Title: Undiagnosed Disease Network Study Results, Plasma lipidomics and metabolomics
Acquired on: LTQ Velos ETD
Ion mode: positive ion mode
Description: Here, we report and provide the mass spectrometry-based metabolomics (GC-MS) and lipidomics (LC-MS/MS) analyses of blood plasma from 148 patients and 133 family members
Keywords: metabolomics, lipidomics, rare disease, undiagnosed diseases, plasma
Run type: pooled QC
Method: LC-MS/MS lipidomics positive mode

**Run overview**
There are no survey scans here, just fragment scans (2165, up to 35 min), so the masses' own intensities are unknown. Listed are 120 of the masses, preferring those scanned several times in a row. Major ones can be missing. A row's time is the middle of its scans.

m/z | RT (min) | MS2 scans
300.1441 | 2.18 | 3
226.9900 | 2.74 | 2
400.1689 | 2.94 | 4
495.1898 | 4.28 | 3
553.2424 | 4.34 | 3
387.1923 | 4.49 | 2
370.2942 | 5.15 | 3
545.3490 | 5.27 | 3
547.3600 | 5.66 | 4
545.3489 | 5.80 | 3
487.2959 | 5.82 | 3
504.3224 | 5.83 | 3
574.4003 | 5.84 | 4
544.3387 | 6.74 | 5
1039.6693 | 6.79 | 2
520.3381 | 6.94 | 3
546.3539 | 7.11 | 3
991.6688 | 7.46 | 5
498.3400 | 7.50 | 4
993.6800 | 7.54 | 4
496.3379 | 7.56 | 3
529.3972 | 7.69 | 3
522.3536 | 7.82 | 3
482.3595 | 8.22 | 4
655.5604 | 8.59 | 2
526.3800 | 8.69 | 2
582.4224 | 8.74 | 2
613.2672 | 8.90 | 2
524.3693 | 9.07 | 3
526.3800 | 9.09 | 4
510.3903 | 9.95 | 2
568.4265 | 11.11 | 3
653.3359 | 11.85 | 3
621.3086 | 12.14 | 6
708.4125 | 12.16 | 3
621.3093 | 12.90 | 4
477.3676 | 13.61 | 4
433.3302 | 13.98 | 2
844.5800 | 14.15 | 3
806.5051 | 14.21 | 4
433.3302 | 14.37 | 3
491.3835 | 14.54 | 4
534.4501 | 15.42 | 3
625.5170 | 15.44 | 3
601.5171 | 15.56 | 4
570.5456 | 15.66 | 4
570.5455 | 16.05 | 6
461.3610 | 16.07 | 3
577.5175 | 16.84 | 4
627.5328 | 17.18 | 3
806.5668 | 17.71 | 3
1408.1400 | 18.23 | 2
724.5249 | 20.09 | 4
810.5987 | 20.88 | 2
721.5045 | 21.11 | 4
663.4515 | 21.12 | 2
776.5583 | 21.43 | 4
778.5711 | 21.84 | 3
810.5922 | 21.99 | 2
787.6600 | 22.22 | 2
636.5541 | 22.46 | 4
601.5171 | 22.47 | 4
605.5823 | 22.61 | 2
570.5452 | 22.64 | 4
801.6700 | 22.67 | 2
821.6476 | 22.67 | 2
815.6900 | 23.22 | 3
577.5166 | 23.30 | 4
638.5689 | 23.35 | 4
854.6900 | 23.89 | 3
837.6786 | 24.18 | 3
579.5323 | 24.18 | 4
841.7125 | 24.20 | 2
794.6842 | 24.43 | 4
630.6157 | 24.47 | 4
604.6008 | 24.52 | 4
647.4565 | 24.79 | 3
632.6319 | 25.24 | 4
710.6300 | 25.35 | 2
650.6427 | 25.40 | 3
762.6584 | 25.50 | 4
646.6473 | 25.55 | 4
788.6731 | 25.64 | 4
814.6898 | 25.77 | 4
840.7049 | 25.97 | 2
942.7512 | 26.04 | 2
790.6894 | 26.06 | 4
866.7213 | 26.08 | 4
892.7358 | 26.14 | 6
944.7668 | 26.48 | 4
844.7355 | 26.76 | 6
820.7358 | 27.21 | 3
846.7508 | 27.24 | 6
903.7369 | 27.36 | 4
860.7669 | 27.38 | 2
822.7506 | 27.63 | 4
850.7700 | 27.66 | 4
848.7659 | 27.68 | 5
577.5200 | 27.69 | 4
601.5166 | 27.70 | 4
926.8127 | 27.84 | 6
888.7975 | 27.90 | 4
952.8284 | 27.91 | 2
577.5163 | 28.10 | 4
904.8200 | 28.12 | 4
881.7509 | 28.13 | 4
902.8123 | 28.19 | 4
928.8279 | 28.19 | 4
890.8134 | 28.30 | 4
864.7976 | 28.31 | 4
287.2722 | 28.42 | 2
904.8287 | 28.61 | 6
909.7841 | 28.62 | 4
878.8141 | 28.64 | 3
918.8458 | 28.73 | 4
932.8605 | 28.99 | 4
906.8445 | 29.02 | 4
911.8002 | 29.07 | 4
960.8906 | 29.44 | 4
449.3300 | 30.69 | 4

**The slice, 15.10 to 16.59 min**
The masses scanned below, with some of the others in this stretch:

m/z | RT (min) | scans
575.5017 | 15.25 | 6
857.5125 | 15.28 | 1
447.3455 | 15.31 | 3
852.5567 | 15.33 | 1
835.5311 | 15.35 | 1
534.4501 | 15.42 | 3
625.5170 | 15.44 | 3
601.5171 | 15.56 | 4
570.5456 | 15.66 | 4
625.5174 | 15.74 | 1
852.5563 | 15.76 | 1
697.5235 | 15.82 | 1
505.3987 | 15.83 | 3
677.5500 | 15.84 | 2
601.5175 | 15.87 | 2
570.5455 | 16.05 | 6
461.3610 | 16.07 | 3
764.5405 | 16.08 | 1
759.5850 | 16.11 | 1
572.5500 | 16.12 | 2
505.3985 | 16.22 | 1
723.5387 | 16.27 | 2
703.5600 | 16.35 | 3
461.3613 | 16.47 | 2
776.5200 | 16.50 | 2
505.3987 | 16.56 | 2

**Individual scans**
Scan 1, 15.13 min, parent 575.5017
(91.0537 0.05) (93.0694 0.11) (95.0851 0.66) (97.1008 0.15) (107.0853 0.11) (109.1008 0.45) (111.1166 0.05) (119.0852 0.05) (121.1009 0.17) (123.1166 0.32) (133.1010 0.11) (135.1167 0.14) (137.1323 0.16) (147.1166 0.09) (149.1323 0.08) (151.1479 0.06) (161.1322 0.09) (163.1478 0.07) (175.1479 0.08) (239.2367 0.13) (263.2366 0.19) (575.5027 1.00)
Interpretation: Composition C37H67O4+; not identified further.
Peaks:
91.0537 C7H7+
93.0694 C7H9+
95.0851 C7H11+
97.1008 C7H13+
107.0853 C8H11+
109.1008 C8H13+
111.1166 C8H15+
119.0852 C9H11+
121.1009 C9H13+
123.1166 C9H15+
133.1010 C10H13+
135.1167 C10H15+
137.1323 C10H17+
147.1166 C11H15+
149.1323 C11H17+
151.1479 C11H19+
161.1322 C12H17+
163.1478 C12H19+
175.1479 C13H19+
239.2367 C16H31O+
263.2366 C18H31O+
575.5027 C37H67O4+ precursor

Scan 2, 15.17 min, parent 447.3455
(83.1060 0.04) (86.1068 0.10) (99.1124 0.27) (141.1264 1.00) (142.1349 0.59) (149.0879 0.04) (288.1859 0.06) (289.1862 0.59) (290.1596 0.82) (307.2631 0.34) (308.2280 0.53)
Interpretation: Best ion formula, uncertain: C28H47O4+. Some main peaks are unassigned, so the spectrum may be mixed.

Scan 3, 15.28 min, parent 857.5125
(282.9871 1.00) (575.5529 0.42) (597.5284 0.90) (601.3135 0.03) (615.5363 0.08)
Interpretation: Best ion formula, uncertain: C43H79NaO13P+. This scan alone may not settle the call.

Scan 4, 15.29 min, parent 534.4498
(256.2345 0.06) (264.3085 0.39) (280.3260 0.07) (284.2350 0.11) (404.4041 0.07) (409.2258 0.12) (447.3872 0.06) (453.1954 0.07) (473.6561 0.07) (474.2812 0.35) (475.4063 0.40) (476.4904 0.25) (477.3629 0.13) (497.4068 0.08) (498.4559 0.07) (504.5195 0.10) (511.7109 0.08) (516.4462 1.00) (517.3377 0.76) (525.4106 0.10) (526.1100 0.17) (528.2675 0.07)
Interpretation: Best ion formula, uncertain: C33H60NO4+.

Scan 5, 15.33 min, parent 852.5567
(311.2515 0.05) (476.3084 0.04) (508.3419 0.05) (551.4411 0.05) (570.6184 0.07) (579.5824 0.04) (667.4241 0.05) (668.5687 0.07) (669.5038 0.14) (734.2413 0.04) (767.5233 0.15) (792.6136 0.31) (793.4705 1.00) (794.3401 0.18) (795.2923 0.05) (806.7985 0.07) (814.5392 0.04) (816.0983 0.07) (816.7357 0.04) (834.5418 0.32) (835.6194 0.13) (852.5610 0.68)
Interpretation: Best ion formula, uncertain: C48H79NNaO10+. This ion alone may not settle the call.

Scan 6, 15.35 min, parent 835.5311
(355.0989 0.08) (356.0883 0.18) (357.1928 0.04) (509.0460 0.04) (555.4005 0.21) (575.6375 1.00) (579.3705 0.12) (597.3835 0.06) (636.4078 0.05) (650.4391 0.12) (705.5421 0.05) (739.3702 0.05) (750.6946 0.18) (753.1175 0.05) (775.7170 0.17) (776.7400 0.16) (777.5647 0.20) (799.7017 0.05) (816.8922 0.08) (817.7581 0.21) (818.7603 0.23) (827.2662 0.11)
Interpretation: Best ion formula, uncertain: C43H80O13P+. This scan alone may not settle the call. Some main peaks are unassigned, so the spectrum may be mixed.

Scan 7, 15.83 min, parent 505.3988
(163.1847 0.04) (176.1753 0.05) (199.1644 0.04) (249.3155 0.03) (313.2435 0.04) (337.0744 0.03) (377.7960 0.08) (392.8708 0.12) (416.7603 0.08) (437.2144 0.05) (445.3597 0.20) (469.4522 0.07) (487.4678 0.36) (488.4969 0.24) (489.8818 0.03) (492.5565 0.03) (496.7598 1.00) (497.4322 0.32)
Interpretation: Best ion formula, uncertain: C30H53N2O4+. This scan alone may not settle the call. Some main peaks are unassigned, so the spectrum may be mixed.

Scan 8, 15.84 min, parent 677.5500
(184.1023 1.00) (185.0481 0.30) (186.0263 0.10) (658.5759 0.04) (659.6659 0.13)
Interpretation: Reads as inorganic or metal-containing ion. This scan alone may not settle the call.

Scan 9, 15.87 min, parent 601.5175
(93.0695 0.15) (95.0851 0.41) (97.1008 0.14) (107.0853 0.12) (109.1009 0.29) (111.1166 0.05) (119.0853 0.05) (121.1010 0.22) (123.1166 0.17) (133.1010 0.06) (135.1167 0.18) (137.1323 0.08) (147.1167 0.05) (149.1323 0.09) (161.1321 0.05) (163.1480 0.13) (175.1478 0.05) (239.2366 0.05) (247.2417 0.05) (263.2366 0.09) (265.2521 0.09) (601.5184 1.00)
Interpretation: Likely formula C39H70O5 ([M+H-H2O]+, ion C39H69O4+).
Peaks:
93.0695 C7H9+
95.0851 C7H11+
97.1008 C7H13+
107.0853 C8H11+
109.1009 C8H13+
111.1166 C8H15+
119.0853 C9H11+
121.1010 C9H13+
123.1166 C9H15+
133.1010 C10H13+
135.1167 C10H15+
137.1323 C10H17+
147.1167 C11H15+
149.1323 C11H17+
161.1321 C12H17+
163.1480 C12H19+
175.1478 C13H19+
239.2366 C16H31O+
247.2417 C18H31+
263.2366 C18H31O+
265.2521 C18H33O+
601.5184 C39H69O4+ precursor

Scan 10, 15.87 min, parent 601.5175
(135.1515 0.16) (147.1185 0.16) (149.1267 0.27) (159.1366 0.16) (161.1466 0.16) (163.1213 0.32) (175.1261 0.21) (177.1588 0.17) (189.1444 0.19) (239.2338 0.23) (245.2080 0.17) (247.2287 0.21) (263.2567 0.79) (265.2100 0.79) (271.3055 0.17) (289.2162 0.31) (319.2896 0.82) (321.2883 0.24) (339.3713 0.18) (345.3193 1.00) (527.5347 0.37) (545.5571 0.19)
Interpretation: Best ion formula, uncertain: C39H69O4+. This scan alone may not settle the call. Some main peaks are unassigned, so the spectrum may be mixed.

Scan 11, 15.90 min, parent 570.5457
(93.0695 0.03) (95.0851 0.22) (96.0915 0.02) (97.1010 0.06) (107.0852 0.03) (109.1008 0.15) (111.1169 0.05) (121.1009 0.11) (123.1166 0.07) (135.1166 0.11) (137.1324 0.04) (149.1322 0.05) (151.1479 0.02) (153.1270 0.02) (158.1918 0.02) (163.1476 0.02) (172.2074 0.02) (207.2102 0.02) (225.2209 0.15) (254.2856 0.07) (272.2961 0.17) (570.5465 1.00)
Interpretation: Small ions: 163.1476 C12H19+, 153.1270 C10H17O+, 151.1479 C11H19+, 149.1322 C11H17+, 137.1324 C10H17+, 135.1166 C10H15+, 123.1166 C9H15+, 121.1009 C9H13+, 111.1169 C8H15+, 109.1008 C8H13+, 107.0852 C8H11+, 97.1010 C7H13+, 95.0851 C7H11+, 93.0695 C7H9+. No formula scored well. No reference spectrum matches.

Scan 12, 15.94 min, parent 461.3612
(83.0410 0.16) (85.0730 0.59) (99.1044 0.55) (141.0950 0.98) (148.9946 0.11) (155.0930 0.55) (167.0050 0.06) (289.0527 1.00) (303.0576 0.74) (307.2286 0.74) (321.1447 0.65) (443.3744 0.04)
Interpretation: Composition C29H49O4+; not identified further. This scan alone may not settle the call. Some main peaks are unassigned, so the spectrum may be mixed.

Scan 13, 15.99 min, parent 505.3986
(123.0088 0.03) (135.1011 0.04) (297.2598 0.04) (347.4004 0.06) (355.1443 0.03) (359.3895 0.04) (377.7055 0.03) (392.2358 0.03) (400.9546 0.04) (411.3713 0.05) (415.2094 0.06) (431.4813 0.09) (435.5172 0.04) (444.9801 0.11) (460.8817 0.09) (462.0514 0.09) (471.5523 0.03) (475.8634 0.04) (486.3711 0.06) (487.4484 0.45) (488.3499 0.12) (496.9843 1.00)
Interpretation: Best ion formula, uncertain: C30H53N2O4+. This scan alone may not settle the call. Some main peaks are unassigned, so the spectrum may be mixed.

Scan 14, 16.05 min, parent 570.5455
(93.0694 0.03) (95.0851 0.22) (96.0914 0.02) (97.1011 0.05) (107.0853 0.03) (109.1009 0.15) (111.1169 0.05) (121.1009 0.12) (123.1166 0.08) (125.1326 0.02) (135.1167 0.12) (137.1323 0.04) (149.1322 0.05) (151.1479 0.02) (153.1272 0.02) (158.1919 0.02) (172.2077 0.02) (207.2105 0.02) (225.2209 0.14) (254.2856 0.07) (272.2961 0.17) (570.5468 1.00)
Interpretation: Small ions: 153.1272 C10H17O+, 151.1479 C11H19+, 149.1322 C11H17+, 137.1323 C10H17+, 135.1167 C10H15+, 125.1326 C9H17+, 123.1166 C9H15+, 121.1009 C9H13+, 111.1169 C8H15+, 109.1009 C8H13+, 107.0853 C8H11+, 97.1011 C7H13+, 95.0851 C7H11+, 93.0694 C7H9+. No formula scored well. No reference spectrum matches.

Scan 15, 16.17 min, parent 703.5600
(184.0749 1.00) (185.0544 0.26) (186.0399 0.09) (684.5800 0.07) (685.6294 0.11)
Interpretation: Candidate ion formulas, none certain: C42H75N2O6+ 0.13. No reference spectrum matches.

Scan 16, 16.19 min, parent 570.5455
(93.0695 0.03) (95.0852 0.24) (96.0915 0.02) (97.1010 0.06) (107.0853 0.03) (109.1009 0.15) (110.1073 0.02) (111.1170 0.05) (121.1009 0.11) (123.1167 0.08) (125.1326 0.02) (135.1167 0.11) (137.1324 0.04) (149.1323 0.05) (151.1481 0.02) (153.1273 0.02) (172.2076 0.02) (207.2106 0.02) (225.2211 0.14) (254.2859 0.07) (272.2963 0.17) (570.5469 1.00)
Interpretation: Small ions: 153.1273 C10H17O+, 151.1481 C11H19+, 149.1323 C11H17+, 137.1324 C10H17+, 135.1167 C10H15+, 125.1326 C9H17+, 123.1167 C9H15+, 121.1009 C9H13+, 111.1170 C8H15+, 109.1009 C8H13+, 107.0853 C8H11+, 97.1010 C7H13+, 95.0852 C7H11+, 93.0695 C7H9+. No formula scored well. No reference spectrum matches.

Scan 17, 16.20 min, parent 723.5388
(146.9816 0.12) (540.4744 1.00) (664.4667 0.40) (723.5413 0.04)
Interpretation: A weak lead: SM 34:2;O2, C39H77N2O6P, [M+Na]+.
Peaks:
146.9816 C2H5NaO4P+
664.4667 C36H68NNaO6P+ (C3H9N lost)
723.5413 C39H77N2NaO6P+ precursor

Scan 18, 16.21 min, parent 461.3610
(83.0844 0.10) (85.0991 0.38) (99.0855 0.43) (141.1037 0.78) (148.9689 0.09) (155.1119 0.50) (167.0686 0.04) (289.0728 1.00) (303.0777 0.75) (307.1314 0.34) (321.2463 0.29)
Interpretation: Best ion formula, uncertain: C29H49O4+. This scan alone may not settle the call. Some main peaks are unassigned, so the spectrum may be mixed.

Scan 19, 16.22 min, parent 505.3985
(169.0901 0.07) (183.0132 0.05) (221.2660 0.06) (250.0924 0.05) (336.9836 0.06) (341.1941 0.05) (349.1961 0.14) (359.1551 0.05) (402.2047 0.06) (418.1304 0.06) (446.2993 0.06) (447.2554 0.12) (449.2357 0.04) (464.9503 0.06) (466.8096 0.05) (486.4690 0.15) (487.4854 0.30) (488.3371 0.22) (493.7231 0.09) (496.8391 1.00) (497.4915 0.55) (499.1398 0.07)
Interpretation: Best ion formula, uncertain: C30H53N2O4+. This scan alone may not settle the call. Some main peaks are unassigned, so the spectrum may be mixed.

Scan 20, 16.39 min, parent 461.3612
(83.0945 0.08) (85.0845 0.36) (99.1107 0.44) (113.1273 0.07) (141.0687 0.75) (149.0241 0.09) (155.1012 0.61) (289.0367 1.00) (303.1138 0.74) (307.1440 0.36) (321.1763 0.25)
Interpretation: Best ion formula, uncertain: C29H49O4+. This scan alone may not settle the call. Some main peaks are unassigned, so the spectrum may be mixed.

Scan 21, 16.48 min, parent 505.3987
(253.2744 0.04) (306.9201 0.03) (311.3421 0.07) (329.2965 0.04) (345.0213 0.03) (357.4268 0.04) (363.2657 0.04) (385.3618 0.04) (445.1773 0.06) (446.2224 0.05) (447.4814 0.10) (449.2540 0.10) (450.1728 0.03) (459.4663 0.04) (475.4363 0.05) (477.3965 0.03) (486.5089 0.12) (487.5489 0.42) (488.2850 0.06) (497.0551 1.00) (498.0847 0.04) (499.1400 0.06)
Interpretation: Best ion formula, uncertain: C30H53N2O4+. This scan alone may not settle the call. Some main peaks are unassigned, so the spectrum may be mixed.

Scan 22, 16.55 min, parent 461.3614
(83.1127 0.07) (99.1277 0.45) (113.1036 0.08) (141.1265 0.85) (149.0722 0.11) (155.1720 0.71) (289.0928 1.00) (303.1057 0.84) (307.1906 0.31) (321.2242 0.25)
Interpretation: Composition C29H49O4+; not identified further. This scan alone may not settle the call. Some main peaks are unassigned, so the spectrum may be mixed.

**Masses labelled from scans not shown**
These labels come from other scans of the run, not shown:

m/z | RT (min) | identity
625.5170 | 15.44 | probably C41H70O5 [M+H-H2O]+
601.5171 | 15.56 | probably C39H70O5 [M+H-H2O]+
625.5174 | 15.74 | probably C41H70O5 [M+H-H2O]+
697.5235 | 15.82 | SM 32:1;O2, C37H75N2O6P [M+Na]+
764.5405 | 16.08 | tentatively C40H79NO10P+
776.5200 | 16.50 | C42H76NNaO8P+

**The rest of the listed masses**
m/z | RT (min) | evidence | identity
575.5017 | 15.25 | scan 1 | C37H67O4+
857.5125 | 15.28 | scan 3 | tentatively C43H79NaO13P+
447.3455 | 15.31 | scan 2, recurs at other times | tentatively C28H47O4+ (the spectrum may be mixed) (perhaps background, or a peak's tail)
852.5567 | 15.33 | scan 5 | tentatively C48H79NNaO10+
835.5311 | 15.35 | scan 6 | tentatively C43H80O13P+ (the spectrum may be mixed)
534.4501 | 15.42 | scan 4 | tentatively C33H60NO4+
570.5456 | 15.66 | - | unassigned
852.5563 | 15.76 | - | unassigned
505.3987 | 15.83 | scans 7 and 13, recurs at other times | tentatively C30H53N2O4+ (the spectrum may be mixed) (perhaps background, or a peak's tail)
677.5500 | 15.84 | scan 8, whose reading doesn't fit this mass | unassigned
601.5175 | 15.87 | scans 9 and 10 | probably C39H70O5 [M+H-H2O]+
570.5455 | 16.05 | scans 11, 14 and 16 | unassigned
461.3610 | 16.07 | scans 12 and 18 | probably C29H49O4+ (the spectrum may be mixed)
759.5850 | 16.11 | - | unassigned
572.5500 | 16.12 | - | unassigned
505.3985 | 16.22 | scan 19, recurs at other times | tentatively C30H53N2O4+ (the spectrum may be mixed) (perhaps background, or a peak's tail)
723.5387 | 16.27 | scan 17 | tentatively SM 34:2;O2, C39H77N2O6P [M+Na]+
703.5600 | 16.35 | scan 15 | unassigned
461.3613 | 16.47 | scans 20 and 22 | tentatively C29H49O4+ (the spectrum may be mixed)
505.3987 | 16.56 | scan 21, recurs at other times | tentatively C30H53N2O4+ (the spectrum may be mixed) (perhaps background, or a peak's tail)